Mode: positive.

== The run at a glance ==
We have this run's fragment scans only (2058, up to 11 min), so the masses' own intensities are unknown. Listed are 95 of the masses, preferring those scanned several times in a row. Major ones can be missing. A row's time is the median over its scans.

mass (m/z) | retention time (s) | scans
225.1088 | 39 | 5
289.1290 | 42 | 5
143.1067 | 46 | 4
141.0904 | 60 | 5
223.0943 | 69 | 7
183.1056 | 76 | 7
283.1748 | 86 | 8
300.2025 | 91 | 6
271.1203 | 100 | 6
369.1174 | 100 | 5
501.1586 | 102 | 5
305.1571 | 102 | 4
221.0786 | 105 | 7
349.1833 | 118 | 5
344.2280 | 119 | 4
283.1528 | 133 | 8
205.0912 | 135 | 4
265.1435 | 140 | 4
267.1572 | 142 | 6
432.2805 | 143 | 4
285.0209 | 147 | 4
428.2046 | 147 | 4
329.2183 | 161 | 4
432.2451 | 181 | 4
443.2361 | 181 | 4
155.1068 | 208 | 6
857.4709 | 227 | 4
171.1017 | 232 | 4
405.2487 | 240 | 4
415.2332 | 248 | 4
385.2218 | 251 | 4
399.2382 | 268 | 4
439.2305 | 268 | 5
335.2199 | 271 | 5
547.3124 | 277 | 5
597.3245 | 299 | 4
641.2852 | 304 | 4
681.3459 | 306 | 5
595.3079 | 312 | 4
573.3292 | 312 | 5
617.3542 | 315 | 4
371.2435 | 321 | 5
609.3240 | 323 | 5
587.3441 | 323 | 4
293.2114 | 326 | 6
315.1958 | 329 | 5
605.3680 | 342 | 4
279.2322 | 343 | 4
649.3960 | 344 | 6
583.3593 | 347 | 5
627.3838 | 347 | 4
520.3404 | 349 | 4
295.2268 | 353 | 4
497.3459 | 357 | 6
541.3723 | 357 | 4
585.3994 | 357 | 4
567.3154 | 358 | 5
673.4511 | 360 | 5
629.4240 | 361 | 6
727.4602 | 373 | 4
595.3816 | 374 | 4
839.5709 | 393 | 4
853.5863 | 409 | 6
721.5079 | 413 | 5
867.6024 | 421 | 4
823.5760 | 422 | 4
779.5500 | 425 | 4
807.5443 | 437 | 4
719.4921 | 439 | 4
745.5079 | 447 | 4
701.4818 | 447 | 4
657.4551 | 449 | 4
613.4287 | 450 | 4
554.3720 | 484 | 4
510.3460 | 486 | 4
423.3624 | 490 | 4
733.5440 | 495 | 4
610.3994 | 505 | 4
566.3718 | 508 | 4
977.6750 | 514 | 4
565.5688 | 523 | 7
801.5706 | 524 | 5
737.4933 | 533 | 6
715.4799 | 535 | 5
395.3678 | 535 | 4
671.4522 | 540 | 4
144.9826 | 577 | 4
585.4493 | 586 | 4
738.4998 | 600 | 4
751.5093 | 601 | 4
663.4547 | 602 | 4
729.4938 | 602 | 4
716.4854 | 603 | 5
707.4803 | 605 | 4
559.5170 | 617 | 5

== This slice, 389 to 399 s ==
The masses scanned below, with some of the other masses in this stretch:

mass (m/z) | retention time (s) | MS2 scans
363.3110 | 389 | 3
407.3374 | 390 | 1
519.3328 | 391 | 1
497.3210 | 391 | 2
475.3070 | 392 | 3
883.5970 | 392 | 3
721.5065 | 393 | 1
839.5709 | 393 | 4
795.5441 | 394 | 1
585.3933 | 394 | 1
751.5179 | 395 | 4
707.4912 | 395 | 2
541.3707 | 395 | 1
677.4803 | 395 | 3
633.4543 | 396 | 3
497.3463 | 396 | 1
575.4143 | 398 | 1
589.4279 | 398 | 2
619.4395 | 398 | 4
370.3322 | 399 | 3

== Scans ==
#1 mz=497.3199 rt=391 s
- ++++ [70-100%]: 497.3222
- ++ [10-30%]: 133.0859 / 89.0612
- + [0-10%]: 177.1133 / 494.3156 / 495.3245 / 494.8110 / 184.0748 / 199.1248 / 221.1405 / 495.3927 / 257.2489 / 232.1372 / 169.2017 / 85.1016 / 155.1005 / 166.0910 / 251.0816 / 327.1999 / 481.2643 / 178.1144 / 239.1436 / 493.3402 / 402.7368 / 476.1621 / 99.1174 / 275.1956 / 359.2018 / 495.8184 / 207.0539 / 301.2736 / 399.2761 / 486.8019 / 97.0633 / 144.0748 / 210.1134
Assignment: Small ions: 133.0859 C6H13O3+, 99.1174 C7H15+, 85.1016 C6H13+.

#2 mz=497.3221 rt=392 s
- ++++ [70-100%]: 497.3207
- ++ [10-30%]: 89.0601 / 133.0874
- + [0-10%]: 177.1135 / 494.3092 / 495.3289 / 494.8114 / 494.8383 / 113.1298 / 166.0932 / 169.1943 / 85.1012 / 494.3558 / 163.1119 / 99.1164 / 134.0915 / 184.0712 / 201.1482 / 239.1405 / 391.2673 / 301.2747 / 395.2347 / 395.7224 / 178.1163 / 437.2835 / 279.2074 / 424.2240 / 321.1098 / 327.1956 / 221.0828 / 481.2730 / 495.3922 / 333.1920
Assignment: Small ions: 169.1943 C12H25+, 163.1119 C11H15O+, 99.1164 C7H15+, 89.0601 C4H9O2+, 85.1012 C6H13+.

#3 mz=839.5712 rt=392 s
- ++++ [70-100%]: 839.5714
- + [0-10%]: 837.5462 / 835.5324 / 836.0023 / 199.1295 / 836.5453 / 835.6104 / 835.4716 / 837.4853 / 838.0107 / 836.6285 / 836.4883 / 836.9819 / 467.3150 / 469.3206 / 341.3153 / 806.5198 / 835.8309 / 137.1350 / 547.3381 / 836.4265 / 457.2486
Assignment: Ion formula probably C41H84NaO15+. Another ion of the same compound would help confirm this.

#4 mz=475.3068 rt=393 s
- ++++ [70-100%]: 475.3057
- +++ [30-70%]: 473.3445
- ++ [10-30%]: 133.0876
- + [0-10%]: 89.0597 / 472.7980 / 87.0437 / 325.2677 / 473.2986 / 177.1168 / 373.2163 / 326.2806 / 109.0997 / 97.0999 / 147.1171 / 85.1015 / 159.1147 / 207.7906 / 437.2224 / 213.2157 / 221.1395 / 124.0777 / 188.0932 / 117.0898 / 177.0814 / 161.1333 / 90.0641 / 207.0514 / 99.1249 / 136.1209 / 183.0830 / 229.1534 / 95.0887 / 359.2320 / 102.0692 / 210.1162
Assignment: Small ions: 147.1171 C11H15+, 89.0597 C4H9O2+, 87.0437 C4H7O2+.

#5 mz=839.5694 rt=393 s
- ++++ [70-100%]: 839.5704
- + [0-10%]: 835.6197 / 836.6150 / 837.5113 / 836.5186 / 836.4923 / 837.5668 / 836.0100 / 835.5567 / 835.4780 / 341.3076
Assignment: Ion formula probably C41H84NaO15+. Another ion of the same compound would help confirm this.

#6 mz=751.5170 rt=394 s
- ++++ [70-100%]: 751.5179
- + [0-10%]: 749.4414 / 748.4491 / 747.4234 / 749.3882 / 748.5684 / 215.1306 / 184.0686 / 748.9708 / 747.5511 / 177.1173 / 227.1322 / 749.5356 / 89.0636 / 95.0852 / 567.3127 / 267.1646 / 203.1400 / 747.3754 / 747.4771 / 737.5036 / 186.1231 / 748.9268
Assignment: Ion formula probably C37H76NaO13+. Another ion of the same compound would help confirm this.

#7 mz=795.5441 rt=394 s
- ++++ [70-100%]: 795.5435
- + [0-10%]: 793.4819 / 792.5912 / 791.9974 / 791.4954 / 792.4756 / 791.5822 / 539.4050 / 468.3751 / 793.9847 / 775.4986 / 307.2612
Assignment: Ion formula probably C39H80NaO14+. Another ion of the same compound would help confirm this.

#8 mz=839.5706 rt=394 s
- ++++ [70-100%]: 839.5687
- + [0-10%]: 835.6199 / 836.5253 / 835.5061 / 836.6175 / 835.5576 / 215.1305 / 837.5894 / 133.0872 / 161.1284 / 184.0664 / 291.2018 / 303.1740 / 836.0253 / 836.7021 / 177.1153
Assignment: Ion formula probably C41H84NaO15+. Another ion of the same compound would help confirm this.

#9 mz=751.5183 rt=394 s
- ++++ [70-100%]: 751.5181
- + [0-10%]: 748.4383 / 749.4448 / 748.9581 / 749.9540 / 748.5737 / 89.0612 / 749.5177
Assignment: The ion is C37H76NaO13+. Another ion of the same compound would help confirm this.

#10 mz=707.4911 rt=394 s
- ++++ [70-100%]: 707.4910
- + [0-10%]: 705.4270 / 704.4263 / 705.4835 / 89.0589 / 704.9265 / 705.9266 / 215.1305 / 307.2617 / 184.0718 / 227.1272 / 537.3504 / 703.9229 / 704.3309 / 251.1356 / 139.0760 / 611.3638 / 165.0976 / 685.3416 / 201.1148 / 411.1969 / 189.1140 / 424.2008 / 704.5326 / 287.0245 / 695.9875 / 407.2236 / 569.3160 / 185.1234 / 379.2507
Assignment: Ion formula probably C35H72NaO12+. Another ion of the same compound would help confirm this.

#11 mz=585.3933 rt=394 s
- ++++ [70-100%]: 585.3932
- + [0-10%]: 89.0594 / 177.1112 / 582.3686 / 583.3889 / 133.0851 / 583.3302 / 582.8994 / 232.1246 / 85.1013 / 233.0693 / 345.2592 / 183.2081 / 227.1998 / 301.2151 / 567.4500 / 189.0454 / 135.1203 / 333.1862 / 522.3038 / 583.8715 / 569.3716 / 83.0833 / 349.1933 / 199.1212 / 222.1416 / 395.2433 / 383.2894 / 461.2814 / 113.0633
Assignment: Small ions: 89.0594 C4H9O2+, 85.1013 C6H13+.

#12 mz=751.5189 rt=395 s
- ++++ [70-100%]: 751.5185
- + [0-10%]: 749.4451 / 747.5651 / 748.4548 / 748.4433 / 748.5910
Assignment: Ion formula probably C37H76NaO13+. Another ion of the same compound would help confirm this.

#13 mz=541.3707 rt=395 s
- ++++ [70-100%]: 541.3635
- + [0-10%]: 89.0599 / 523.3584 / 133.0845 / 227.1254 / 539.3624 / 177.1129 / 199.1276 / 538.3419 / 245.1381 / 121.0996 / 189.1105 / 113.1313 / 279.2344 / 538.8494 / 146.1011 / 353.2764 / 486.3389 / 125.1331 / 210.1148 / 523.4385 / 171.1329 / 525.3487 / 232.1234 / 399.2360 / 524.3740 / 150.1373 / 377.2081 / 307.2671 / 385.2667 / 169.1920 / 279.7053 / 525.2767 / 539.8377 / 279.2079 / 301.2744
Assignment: Neutral losses: H2O to 523.3584. Small ions: 89.0599 C4H9O2+.

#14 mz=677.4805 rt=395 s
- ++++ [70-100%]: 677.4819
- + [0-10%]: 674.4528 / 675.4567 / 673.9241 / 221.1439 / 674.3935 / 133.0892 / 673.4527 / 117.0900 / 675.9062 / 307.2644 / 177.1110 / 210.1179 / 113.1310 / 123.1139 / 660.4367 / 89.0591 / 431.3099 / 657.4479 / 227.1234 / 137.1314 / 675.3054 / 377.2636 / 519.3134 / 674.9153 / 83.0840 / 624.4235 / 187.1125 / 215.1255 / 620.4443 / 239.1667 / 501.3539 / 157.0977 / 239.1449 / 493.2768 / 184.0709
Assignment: Ion formula probably C34H70NaO11+. Another ion of the same compound would help confirm this.

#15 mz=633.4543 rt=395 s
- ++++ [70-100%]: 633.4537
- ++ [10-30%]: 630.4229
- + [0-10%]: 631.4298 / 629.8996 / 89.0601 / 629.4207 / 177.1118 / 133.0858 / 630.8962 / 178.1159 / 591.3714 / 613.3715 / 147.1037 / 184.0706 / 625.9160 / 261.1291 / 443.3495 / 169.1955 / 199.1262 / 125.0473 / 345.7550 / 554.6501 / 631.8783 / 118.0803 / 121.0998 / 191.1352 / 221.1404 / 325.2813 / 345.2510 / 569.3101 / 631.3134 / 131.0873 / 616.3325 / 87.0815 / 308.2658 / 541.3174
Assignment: Small ions: 169.1955 C12H25+, 133.0858 C6H13O3+, 89.0601 C4H9O2+.

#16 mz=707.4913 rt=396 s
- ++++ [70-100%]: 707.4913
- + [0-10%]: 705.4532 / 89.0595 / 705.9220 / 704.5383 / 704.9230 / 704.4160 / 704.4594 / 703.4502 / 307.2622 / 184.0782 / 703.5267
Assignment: Ion formula probably C35H72NaO12+. Another ion of the same compound would help confirm this.

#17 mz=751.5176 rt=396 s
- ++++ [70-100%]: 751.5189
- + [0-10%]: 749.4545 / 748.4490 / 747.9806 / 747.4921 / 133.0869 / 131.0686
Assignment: Ion formula probably C37H76NaO13+. Another ion of the same compound would help confirm this.

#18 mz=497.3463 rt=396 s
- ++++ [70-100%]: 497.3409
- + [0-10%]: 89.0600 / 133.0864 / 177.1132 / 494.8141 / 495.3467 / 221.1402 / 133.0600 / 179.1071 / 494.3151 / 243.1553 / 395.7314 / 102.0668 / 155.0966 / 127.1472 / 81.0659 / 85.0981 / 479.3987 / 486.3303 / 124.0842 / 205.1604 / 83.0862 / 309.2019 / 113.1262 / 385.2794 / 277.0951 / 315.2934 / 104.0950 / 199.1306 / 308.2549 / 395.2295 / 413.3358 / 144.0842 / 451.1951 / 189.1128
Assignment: Small ions: 133.0864 C6H13O3+, 127.1472 C9H19+, 89.0600 C4H9O2+.

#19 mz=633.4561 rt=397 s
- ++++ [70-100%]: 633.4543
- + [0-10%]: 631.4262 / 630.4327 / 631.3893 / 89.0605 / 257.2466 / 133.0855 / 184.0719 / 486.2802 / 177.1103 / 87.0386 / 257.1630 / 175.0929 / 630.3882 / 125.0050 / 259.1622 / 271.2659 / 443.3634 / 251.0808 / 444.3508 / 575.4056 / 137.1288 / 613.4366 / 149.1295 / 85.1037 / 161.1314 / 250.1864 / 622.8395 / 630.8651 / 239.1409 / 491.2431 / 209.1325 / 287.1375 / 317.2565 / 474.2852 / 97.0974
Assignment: Small ions: 161.1314 C12H17+, 133.0855 C6H13O3+.

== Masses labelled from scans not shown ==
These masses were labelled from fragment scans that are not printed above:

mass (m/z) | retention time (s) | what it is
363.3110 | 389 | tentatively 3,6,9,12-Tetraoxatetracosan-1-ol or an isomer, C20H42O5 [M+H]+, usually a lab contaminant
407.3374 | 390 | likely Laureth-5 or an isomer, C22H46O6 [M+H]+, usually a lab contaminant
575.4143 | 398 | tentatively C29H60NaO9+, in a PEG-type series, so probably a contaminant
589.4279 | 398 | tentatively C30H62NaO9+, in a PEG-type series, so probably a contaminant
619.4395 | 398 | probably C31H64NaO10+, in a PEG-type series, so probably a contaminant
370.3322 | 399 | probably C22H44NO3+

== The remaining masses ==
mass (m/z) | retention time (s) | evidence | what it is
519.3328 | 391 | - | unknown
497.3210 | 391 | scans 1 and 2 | unknown
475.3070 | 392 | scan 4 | unknown
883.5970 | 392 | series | probably a PEG-type polymer or detergent, in a series with steps of C2H4O
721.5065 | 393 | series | probably a PEG-type polymer or detergent, in a series with steps of C2H4O
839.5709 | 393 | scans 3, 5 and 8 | tentatively C41H84NaO15+, in a PEG-type series, so probably a contaminant
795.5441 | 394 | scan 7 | tentatively C39H80NaO14+, in a PEG-type series, so probably a contaminant
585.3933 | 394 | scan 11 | unknown
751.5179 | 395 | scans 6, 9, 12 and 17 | tentatively C37H76NaO13+, in a PEG-type series, so probably a contaminant
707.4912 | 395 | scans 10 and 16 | tentatively C35H72NaO12+, in a PEG-type series, so probably a contaminant
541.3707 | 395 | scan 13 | unknown
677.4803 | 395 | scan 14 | tentatively C34H70NaO11+, in a PEG-type series, so probably a contaminant
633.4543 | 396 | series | probably a PEG-type polymer or detergent, in a series with steps of C2H4O
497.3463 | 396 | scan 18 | unknown